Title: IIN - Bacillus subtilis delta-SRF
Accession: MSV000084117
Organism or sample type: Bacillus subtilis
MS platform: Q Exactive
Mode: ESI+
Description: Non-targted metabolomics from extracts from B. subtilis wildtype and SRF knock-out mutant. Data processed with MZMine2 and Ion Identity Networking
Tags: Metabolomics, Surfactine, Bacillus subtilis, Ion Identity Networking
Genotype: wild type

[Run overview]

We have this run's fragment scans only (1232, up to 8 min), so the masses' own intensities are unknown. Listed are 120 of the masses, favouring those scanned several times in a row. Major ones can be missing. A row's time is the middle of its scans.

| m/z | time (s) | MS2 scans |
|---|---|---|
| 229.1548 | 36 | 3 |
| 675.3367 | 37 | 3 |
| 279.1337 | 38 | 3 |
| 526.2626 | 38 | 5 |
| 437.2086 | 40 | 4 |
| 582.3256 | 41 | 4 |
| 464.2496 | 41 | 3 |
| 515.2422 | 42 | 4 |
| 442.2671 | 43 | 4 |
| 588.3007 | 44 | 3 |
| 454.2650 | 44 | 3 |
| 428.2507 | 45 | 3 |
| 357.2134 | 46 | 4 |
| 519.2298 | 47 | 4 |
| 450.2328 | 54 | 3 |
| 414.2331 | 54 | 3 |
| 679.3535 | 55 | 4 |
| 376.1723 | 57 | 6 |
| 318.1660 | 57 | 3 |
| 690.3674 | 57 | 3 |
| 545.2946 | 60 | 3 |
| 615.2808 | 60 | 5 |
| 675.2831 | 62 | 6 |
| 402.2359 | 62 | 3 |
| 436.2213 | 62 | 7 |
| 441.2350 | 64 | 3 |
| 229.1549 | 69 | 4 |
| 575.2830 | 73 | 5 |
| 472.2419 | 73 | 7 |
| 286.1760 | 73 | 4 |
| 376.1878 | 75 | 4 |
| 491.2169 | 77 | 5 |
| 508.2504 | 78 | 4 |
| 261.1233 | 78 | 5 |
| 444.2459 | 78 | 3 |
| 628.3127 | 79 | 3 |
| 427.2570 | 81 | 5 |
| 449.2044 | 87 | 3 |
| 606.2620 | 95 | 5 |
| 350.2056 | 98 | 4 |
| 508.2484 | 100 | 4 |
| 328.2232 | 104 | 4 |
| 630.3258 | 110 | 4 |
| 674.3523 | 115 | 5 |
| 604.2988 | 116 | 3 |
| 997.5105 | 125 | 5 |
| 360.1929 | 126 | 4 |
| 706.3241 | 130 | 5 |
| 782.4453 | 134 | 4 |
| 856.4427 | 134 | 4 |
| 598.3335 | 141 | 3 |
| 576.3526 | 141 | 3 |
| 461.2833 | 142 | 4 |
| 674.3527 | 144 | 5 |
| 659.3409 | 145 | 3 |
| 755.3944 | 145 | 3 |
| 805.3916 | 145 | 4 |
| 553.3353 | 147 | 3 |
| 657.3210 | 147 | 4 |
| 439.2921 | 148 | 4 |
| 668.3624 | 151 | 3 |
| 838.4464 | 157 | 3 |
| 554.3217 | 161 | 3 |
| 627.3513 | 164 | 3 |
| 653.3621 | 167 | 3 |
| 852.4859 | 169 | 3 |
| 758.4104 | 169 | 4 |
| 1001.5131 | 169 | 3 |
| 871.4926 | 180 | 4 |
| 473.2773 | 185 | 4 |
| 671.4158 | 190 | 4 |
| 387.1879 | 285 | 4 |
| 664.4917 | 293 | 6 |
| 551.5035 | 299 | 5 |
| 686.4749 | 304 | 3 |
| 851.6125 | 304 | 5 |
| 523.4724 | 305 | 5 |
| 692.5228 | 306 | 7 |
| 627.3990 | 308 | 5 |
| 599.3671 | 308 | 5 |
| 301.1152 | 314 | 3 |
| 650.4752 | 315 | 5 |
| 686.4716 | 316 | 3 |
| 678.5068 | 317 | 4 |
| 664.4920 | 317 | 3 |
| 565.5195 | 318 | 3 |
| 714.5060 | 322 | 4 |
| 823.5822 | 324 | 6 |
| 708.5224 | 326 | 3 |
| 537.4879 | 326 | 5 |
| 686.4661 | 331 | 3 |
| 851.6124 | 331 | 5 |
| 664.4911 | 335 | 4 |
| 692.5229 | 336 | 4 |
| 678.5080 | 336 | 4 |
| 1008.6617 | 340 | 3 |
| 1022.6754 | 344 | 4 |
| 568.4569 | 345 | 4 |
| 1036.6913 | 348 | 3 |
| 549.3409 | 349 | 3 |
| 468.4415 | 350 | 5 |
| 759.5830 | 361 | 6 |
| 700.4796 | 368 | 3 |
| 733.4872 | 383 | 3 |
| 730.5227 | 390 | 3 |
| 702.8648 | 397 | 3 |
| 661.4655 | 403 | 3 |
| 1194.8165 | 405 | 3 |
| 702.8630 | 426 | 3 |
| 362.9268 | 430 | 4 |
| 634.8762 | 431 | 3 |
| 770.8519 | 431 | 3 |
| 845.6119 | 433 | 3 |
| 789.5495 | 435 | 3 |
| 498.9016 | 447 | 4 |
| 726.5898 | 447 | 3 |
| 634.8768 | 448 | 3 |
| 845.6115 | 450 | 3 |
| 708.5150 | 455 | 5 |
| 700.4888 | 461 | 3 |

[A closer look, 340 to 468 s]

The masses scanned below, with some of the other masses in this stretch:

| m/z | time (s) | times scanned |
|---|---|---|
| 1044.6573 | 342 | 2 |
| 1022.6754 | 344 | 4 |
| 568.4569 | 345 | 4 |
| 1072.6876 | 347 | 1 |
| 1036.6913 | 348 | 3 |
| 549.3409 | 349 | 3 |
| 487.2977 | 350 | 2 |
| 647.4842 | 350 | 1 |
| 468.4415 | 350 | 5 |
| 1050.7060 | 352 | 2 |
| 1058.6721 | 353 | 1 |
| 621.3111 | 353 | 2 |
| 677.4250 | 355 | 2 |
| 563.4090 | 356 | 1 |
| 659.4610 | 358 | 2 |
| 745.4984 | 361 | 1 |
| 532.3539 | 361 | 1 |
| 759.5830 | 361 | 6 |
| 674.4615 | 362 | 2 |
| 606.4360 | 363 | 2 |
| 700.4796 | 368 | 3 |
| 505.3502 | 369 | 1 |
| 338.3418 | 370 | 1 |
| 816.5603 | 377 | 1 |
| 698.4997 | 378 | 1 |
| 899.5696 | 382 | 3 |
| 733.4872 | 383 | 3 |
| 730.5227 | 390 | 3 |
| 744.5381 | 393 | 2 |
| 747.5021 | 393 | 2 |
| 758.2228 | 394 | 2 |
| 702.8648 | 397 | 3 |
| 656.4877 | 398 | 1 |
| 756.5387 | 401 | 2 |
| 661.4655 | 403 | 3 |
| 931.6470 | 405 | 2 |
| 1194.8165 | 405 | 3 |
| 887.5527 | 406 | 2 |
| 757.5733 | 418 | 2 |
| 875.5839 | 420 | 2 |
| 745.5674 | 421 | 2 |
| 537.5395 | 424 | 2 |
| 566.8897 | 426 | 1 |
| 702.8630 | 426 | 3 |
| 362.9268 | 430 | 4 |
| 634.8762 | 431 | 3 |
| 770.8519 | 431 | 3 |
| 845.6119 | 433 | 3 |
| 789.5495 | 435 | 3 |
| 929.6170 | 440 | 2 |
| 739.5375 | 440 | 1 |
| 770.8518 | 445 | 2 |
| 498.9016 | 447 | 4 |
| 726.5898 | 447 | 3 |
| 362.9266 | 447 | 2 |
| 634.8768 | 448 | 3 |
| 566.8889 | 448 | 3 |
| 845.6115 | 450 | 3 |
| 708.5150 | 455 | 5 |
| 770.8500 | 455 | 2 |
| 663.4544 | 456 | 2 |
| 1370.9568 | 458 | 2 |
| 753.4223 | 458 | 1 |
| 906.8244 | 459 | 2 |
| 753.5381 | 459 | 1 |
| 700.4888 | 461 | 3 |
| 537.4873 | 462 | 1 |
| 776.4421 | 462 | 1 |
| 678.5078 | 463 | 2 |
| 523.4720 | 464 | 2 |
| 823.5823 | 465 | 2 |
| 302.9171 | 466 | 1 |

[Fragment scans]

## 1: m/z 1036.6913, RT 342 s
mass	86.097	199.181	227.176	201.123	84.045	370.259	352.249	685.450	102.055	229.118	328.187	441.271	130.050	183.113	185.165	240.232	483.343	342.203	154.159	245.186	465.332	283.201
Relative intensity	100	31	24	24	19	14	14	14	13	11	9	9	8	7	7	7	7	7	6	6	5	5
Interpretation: Ion C53H94N7O13+, likely [M+H]+ of C53H93N7O13; structure open. Estimated probability 1.00. Class: Peptidomimetics.
Fragment ions: 84.045 = C4H6NO+ | 86.097 = C5H12N+ | 102.055 = C4H8NO2+ | 130.050 = C5H8NO3+ | 154.159 = C10H20N+ | 183.113 = C9H15N2O2+ | 185.165 = C10H21N2O+ | 199.181 = C11H23N2O+ | 201.123 = C9H17N2O3+ | 227.176 = C12H23N2O2+ | 229.118 = C10H17N2O4+ | 240.232 = C15H30NO+ | 245.186 = C12H25N2O3+ | 283.201 = C15H27N2O3+ | 328.187 = C15H26N3O5+

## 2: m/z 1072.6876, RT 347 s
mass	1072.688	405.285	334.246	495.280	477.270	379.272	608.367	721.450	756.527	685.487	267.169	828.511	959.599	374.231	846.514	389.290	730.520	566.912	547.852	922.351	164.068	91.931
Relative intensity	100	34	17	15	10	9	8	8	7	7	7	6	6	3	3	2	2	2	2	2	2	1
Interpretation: Tentatively CC(C)CCCCCCCCCCC1CC(O)=NC(CCC(=O)O)C(O)=NC(CC(C)C)C(O)=NC(CC(C)C)C(O)=NC(CC(C)C)C(O)=NC(CC(=O)O)C(O)=NC(CC(C)C)C(O)=NC(C(C)C)C(=O)O1 or a related isomer (C54H95N7O13, [M+Na]+). Estimated probability 0.51. Class: Peptidomimetics.

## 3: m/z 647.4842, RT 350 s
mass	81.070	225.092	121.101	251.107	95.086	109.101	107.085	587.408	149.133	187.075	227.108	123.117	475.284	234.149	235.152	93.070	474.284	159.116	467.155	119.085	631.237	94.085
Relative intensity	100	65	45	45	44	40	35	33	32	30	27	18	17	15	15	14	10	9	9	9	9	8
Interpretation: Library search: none. Formula candidates: C34H67N2O9+, score 0.26. Fragments with one fitting formula: 159.116 C12H15+, 149.133 C11H17+, 123.117 C9H15+, 121.101 C9H13+, 119.085 C9H11+, 109.101 C8H13+, 107.085 C8H11+, 95.086 C7H11+, 93.070 C7H9+, 81.070 C6H9+.

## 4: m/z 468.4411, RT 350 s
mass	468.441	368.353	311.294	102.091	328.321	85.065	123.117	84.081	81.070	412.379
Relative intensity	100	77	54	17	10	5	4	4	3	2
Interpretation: Likely CCCCCCCCCCCCCCCCCC(=O)OCCN1C(C)(C)CC(O)CC1(C)C or a close isomer (C29H57NO3, [M+H]+). Estimated probability 0.71.
Fragment ions: 84.081 = C5H10N+ | 85.065 = C5H9O+ | 102.091 = C5H12NO+ | 123.117 = C9H15+ | 311.294 = C20H39O2+ loss of C9H19NO | 328.321 = C20H42NO2+ loss of C9H16O | 368.353 = C23H46NO2+ loss of C6H12O | 468.441 = C29H58NO3+ (precursor)

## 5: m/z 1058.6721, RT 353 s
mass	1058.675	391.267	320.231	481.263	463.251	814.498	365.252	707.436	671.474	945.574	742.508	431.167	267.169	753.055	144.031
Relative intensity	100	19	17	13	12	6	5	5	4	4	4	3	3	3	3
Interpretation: Elutes with scan 1, and the two masses fit one molecule, C53H93N7O13, as [M+H]+ there and [M+Na]+ here. So this ion is probably C53H93N7NaO13+.
Fragment ions: 945.574 = C48H82N4NaO13+ loss of C5H11N3 | 1058.675 = C53H93N7NaO13+ (precursor)

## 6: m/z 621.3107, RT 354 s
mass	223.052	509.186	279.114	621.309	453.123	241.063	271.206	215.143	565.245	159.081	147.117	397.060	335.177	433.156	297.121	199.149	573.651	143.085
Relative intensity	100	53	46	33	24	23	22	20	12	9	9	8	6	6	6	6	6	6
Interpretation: Ion C33H51O7P2+, likely [M+H]+ of C33H50O7P2; structure open. Estimated probability 0.93. Class: Benzene and substituted derivatives.
Fragment ions: 143.085 = C11H11+ | 147.117 = C11H15+ | 159.081 = C11H11O+ | 199.149 = C15H19+ | 215.143 = C15H19O+ | 223.052 = C11H12O3P+ | 241.063 = C11H14O4P+ | 271.206 = C19H27O+ | 335.177 = C19H28O3P+ | 397.060 = C17H19O7P2+ | 433.156 = C19H31O7P2+ loss of C14H20 | 453.123 = C21H27O7P2+ loss of C12H24 | 509.186 = C25H35O7P2+ loss of C8H16 | 621.309 = C33H51O7P2+ (precursor)

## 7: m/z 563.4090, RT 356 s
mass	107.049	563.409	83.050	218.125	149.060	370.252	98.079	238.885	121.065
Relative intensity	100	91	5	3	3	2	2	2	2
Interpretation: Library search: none. Formula candidates: C37H55O4+, score 0.57. If C37H55O4+: assigned product ions: 107.049 C7H7O+, 83.050 C5H7O+.

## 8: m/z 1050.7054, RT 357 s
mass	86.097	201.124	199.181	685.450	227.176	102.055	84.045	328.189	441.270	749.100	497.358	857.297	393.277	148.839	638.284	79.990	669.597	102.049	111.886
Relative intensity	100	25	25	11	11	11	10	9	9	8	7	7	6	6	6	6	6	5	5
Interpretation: Ion C54H96N7O13+, likely [M+H]+ of C54H95N7O13; structure open. Estimated probability 0.91.
Fragment ions: 84.045 = C4H6NO+ | 86.097 = C5H12N+ | 102.055 = C4H8NO2+ | 199.181 = C11H23N2O+ | 201.124 = C9H17N2O3+ | 227.176 = C12H23N2O2+ | 638.284 = C31H44NO13+
Structure candidates for C54H95N7O13 [M+H]+, most likely first: Surfactin D, CC(C)CCCCCCCCCCC1CC(=O)NC(CCC(=O)O)C(=O)NC(CC(C)C)C(=O)NC(CC(C)C)C(=O)NC(C(C)C)C(=O)NC(CC(=O)O)C(=O)NC(CC(C)C)C(=O)NC(CC(C)C)C(=O)O1 (15%) | CCCCCCCCCCCCCC1CC(=O)NC(CCC(=O)O)C(=O)NC(CC(C)C)C(=O)NC(CC(C)C)C(=O)NC(C(C)C)C(=O)NC(CC(=O)O)C(=O)NC(CC(C)C)C(=O)NC(CC(C)C)C(=O)O1 (in silico) (14%) | CCC(C)C1NC(=O)C(CC(C)C)NC(=O)C(CC(=O)O)NC(=O)C(C(C)C)NC(=O)C(CC(C)C)NC(=O)C(CC(C)C)NC(=O)C(CCC(=O)O)NC(=O)CC(CCCCCCCCCCC(C)C)OC1=O (in silico) (4%) | other (67%)

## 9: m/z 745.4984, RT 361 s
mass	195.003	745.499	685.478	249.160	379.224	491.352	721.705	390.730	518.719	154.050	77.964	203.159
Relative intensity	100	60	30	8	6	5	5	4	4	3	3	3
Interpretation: Tentative composition C38H75NaO10P+. Estimated probability 0.54.
Fragment ions: 195.003 = C3H9NaO6P+ | 491.352 = C26H52O6P+ | 685.478 = C36H71NaO8P+ loss of C2H4O2 | 745.499 = C38H75NaO10P+ (precursor)

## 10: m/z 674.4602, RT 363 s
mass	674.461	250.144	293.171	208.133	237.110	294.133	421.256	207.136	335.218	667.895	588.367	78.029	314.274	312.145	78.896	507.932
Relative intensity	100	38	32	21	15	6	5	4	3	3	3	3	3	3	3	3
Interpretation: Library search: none. Formula candidates: C37H65NNaO8+, score 0.22.

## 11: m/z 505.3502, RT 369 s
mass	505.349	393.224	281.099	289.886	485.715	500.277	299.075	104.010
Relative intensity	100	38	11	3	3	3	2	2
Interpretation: Tentative composition C28H50NaO6+. Estimated probability 0.68.
Fragment ions: 281.099 = C12H18NaO6+ | 393.224 = C20H34NaO6+ loss of C8H16 | 505.349 = C28H50NaO6+ (precursor)
Structure candidates for C28H50O6 [M+Na]+, most likely first: CCCCC(CC)COC(=O)C(=O)CC(C(=O)C(=O)OCC(CC)CCCC)C(C)(C)C(C)C (20%) | CCCCC(CC)COC(=O)C(=O)CC(C(=O)C(=O)OCC(CC)CCCC)C(C)(C)CCC (3%) | other (77%)

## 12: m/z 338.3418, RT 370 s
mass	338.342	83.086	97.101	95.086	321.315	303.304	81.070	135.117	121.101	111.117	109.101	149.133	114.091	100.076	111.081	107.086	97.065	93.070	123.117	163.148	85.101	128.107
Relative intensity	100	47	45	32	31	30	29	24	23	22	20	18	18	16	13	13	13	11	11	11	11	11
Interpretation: Ion C22H44NO+, likely [M+H]+ of C22H43NO; structure open. Estimated probability 0.98.
Fragment ions: 81.070 = C6H9+ | 83.086 = C6H11+ | 85.101 = C6H13+ | 93.070 = C7H9+ | 95.086 = C7H11+ | 97.065 = C6H9O+ | 97.101 = C7H13+ | 100.076 = C5H10NO+ | 107.086 = C8H11+ | 109.101 = C8H13+ | 111.081 = C7H11O+ | 111.117 = C8H15+ | 114.091 = C6H12NO+ | 121.101 = C9H13+ | 123.117 = C9H15+ | 128.107 = C7H14NO+ | 135.117 = C10H15+ | 149.133 = C11H17+ | 163.148 = C12H19+ | 303.304 = C22H39+ loss of H2O + NH3 | 321.315 = C22H41O+ loss of NH3 | 338.342 = C22H44NO+ (precursor)

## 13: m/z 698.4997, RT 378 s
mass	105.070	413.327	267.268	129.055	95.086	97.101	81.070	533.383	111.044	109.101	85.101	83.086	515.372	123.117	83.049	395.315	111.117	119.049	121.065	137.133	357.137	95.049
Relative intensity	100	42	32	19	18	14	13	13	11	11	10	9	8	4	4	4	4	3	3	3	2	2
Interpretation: Tentative composition C42H68NO7+. Estimated probability 0.81.
Fragment ions: 81.070 = C6H9+ | 83.049 = C5H7O+ | 83.086 = C6H11+ | 85.101 = C6H13+ | 95.086 = C7H11+ | 97.101 = C7H13+ | 105.070 = C8H9+ | 109.101 = C8H13+ | 111.044 = C6H7O2+ | 123.117 = C9H15+ | 129.055 = C6H9O3+ | 267.268 = C18H35O+ | 413.327 = C24H45O5+ | 515.372 = C32H51O5+ loss of C10H17NO2 | 533.383 = C32H53O6+ loss of C10H15NO

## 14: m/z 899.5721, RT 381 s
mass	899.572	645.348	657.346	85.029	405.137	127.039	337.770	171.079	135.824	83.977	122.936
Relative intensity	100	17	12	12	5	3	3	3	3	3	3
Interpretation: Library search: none. Formula: undetermined. Fragments with one fitting formula: 127.039 C6H7O3+, 85.029 C4H5O2+.

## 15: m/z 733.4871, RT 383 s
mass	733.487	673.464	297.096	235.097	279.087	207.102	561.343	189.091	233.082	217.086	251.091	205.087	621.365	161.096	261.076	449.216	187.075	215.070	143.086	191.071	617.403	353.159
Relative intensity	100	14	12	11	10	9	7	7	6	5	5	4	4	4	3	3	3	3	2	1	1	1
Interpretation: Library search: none. Formula candidates: C40H70NaO10+, score 0.24. Mass differences fit C2H4O2 to 673.464. Fragments with one fitting formula: 143.086 C11H11+.

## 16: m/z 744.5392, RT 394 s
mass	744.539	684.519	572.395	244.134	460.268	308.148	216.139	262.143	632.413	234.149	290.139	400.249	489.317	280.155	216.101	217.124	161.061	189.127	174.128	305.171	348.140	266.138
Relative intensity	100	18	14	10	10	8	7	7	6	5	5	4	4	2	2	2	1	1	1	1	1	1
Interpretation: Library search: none. Formula candidates: C44H74NO8+, score 0.41; C37H79NO11P+, score 0.19. Mass differences fit C2H4O2 to 684.519. Fragments with one fitting formula: 174.128 C12H16N+.

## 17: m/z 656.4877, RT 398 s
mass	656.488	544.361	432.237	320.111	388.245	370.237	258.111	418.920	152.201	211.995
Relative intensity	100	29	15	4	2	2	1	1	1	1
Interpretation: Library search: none. Formula candidates: C33H71NO9P+, score 0.18.

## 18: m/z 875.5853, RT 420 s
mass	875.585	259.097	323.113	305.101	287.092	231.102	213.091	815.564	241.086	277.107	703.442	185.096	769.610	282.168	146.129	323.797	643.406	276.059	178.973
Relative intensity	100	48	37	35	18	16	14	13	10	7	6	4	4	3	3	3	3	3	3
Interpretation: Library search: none. Formula: undetermined. Mass differences fit C2H4O2 to 815.564. Fragments with one fitting formula: 146.129 C6H16N3O+.

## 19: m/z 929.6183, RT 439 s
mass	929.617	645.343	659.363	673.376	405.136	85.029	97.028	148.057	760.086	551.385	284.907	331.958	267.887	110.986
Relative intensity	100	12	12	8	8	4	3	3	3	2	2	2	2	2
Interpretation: Tentative composition C48H90NaO15+. Estimated probability 0.60.
Fragment ions: 85.029 = C4H5O2+ | 97.028 = C5H5O2+ | 405.136 = C15H26NaO11+ | 645.343 = C30H54NaO13+ | 659.363 = C31H56NaO13+ | 673.376 = C32H58NaO13+ | 929.617 = C48H90NaO15+ (precursor)
Structure candidates for C48H90O15 [M+Na]+, most likely first: CCC(C)CCCCCCCCCCCCC(=O)OCC(COC1OC(CO)C(O)C(OC2OC(CO)C(O)C(O)C2O)C1O)OC(=O)CCCCCCCCCCCCC(C)C (7%) | CCCCCCCCCCCCCCCCCC(=O)OC1(OC2(CO)OC(CO)C(O)C2O)OC(CO)C(O)C(O)C1(O)OC(=O)CCCCCCCCCCCCCCCCC (5%) | CCCCCCCCCCCCCCCCC(=O)OCC1OC(OCC(O)COC(=O)CCCCCCCCCCCCCCC)C(O)C(OC2OC(CO)C(O)C(O)C2O)C1O (3%) | other (85%)

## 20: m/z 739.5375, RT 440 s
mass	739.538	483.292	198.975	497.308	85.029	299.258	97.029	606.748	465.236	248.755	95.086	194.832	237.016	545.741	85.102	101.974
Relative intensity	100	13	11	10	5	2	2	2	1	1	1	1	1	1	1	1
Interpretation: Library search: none. Formula: undetermined. Fragments with one fitting formula: 97.029 C5H5O2+, 95.086 C7H11+, 85.102 C6H13+, 85.029 C4H5O2+.

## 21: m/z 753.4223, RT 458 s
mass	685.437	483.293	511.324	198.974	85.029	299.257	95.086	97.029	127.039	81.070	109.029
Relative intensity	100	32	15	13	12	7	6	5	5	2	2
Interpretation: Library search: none. Formula: undetermined. Fragments with one fitting formula: 97.029 C5H5O2+, 95.086 C7H11+, 85.029 C4H5O2+.

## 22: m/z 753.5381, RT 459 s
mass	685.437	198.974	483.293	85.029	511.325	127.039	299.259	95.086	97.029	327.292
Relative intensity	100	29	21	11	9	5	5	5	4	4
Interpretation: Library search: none. Formula: undetermined. Fragments with one fitting formula: 127.039 C6H7O3+, 85.029 C4H5O2+.

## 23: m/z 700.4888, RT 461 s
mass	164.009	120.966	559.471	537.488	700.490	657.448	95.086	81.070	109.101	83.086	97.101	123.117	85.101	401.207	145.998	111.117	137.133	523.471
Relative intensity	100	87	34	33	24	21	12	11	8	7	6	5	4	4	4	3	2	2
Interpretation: Ion C36H72NNaO8P+, likely [M+Na]+ of C36H72NO8P; structure open. Estimated probability 0.93.
Fragment ions: 81.070 = C6H9+ | 83.086 = C6H11+ | 85.101 = C6H13+ | 95.086 = C7H11+ | 97.101 = C7H13+ | 109.101 = C8H13+ | 123.117 = C9H15+ | 164.009 = C2H8NNaO4P+ | 559.471 = C34H64NaO4+ loss of C2H8NO4P | 657.448 = C34H67NaO8P+ loss of C2H5N | 700.490 = C36H72NNaO8P+ (precursor)

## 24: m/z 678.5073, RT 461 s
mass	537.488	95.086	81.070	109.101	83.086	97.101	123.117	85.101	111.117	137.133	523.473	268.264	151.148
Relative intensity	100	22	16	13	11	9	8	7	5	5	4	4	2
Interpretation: Appears at about the same time as scan 23, and the two masses fit one molecule, C36H72NO8P, as [M+Na]+ there and [M+H]+ here. Level 3: PE 31:0 | C36H72NO8P | [M+H]+. Sum composition; the individual chains are not resolved.
Fragment ions: 81.070 = C6H9+ | 83.086 = C6H11+ | 85.101 = C6H13+ | 95.086 = C7H11+ | 97.101 = C7H13+ | 109.101 = C8H13+ | 111.117 = C8H15+ | 123.117 = C9H15+ | 137.133 = C10H17+ | 523.473 = C33H63O4+ loss of C3H10NO4P | 537.488 = C34H65O4+ loss of C2H8NO4P

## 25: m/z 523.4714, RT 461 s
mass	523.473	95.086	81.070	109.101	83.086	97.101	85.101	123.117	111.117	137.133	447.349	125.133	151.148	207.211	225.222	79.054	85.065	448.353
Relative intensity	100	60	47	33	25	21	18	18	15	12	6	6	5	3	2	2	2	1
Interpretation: Tentative composition C33H63O4+. Estimated probability 0.66.
Fragment ions: 81.070 = C6H9+ | 83.086 = C6H11+ | 85.101 = C6H13+ | 95.086 = C7H11+ | 97.101 = C7H13+ | 109.101 = C8H13+ | 111.117 = C8H15+ | 123.117 = C9H15+ | 125.133 = C9H17+ | 137.133 = C10H17+ | 151.148 = C11H19+ | 207.211 = C15H27+ | 523.473 = C33H63O4+ (precursor)

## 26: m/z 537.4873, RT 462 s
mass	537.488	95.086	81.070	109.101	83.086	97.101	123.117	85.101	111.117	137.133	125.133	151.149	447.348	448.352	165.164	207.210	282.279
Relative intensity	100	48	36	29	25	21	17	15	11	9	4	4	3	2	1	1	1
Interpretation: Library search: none. Formula candidates: C34H65O4+, score 0.85. If C34H65O4+: assigned ions: 151.149 C11H19+, 137.133 C10H17+, 125.133 C9H17+, 123.117 C9H15+, 111.117 C8H15+, 109.101 C8H13+, 97.101 C7H13+, 95.086 C7H11+, 85.101 C6H13+, 83.086 C6H11+, 81.070 C6H9+.

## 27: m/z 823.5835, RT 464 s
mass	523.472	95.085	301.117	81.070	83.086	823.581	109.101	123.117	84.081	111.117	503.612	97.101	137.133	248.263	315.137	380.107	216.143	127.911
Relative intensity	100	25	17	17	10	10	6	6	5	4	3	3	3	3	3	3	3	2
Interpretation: Tentatively CCCCCCCCCCCCCCC(=O)OCC(COP(=O)(O)OCC(O)COC(=O)C(N)CCCCN)OC(=O)CCCCCCCCCCCCCC or a related isomer (C42H83N2O11P, [M+H]+). Estimated probability 0.52.
Fragment ions: 81.070 = C6H9+ | 83.086 = C6H11+ | 84.081 = C5H10N+ | 95.085 = C7H11+ | 109.101 = C8H13+ | 123.117 = C9H15+ | 301.117 = C9H22N2O7P+ | 523.472 = C33H63O4+ | 823.581 = C42H84N2O11P+ (precursor)
Structure candidates for C42H83N2O11P [M+H]+, most likely first: CCCCCCCCCCCCCCC(=O)OCC(COP(=O)(O)OCC(O)COC(=O)C(N)CCCCN)OC(=O)CCCCCCCCCCCCCC (17%) | CC(C)CCCCCCCCCCCC(=O)OCC(COP(=O)(O)OCC(O)COC(=O)C(N)CCCCN)OC(=O)CCCCCCCCCCCC(C)C (in silico) (6%) | other (77%)

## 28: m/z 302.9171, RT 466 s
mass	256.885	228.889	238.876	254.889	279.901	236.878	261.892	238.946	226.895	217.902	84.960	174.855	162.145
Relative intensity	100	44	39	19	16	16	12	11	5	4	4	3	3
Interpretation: Reads as inorganic or metal-containing ion. Estimated probability 0.80.

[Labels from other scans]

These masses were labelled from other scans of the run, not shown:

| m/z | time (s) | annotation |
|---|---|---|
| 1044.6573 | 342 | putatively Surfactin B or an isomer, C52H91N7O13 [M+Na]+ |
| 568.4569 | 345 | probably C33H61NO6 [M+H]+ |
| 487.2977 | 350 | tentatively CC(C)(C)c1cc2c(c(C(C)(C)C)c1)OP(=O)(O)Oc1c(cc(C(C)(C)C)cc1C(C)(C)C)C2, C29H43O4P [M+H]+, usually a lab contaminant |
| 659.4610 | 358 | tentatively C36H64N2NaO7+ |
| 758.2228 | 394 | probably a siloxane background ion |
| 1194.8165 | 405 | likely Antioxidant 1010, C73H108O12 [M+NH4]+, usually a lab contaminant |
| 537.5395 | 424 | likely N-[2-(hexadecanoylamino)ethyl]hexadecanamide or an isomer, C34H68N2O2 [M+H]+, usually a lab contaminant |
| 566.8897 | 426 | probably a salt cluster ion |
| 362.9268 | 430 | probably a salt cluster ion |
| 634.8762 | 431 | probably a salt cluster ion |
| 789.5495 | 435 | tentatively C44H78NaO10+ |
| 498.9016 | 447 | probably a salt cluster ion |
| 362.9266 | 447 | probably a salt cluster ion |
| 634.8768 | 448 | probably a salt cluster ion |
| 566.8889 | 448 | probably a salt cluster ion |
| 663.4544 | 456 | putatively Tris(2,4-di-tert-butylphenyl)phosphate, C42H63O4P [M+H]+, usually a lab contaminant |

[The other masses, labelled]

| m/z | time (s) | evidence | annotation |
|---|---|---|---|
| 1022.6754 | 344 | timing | probably [M+H]+ of the molecule that gives 1044.6573 (putatively Surfactin B or an isomer) |
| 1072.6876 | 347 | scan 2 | tentatively CC(C)CCCCCCCCCCC1CC(O)=NC(CCC(=O)O)C(O)=NC(CC(C)C)C(O)=NC(CC(C)C)C(O)=NC(CC(C)C)C(O)=NC(CC(=O)O)C(O)=NC(CC(C)C)C(O)=NC(C(C)C)C(=O)O1 or an isomer, C54H95N7O13 [M+Na]+ |
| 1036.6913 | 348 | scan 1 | probably C53H93N7O13 [M+H]+ |
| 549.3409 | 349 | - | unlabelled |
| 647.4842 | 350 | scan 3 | unlabelled |
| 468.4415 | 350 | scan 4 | likely CCCCCCCCCCCCCCCCCC(=O)OCCN1C(C)(C)CC(O)CC1(C)C or an isomer, C29H57NO3 [M+H]+, usually a lab contaminant |
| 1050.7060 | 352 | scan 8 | probably C54H95N7O13 [M+H]+ |
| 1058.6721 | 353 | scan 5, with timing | probably [M+Na]+ of the molecule that gives 1036.6913 (C53H93N7O13) |
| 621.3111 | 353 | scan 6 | probably C33H50O7P2 [M+H]+ |
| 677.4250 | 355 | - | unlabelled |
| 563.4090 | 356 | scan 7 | unlabelled |
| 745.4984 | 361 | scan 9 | tentatively C38H75NaO10P+ |
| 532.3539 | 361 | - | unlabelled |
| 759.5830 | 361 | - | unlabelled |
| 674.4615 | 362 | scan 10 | unlabelled |
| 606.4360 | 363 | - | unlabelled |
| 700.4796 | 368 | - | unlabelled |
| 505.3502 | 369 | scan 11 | tentatively C28H50NaO6+ |
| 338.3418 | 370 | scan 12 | probably C22H43NO [M+H]+ |
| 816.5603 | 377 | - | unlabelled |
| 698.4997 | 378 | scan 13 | tentatively C42H68NO7+ |
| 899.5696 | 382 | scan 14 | unlabelled |
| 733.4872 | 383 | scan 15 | unlabelled |
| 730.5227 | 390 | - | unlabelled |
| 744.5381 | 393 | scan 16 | unlabelled |
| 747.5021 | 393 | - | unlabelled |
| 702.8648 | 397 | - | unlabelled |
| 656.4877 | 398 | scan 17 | unlabelled |
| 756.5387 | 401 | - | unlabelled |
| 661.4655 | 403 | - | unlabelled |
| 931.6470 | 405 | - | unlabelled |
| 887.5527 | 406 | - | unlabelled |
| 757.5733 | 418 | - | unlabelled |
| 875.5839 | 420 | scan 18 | unlabelled |
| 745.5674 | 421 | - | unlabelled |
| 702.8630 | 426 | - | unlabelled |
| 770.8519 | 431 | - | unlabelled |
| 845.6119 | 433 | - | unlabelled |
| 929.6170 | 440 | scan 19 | tentatively C48H90NaO15+ |
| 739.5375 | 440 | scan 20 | unlabelled |
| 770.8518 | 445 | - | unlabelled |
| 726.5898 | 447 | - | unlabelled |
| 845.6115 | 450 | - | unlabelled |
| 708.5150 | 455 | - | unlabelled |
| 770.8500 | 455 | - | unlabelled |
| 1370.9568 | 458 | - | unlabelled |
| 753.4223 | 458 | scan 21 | unlabelled |
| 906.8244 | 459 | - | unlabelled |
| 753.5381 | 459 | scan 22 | unlabelled |
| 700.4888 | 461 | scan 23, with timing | probably [M+Na]+ of the molecule that gives 678.5078 (PE 31:0) |
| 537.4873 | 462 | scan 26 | unlabelled |
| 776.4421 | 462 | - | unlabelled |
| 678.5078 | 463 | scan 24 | PE 31:0, C36H72NO8P [M+H]+ |
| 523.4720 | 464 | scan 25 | tentatively C33H63O4+ |
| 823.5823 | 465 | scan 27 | tentatively CCCCCCCCCCCCCCC(=O)OCC(COP(=O)(O)OCC(O)COC(=O)C(N)CCCCN)OC(=O)CCCCCCCCCCCCCC or an isomer, C42H83N2O11P [M+H]+ |
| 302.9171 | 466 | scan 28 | probably an inorganic or metal-containing ion |

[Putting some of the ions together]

- At 342 s, 2 masses probably come from one molecule, putatively Surfactin B or an isomer (C52H91N7O13): 1044.6573 [M+Na]+ and 1022.6754 [M+H]+.
- At 348 s, 2 masses probably come from one molecule, C53H93N7O13: 1036.6913 [M+H]+ and 1058.6721 [M+Na]+.
- At 463 s, 2 masses probably come from one molecule, PE 31:0 (C36H72NO8P): 678.5078 [M+H]+ and 700.4888 [M+Na]+.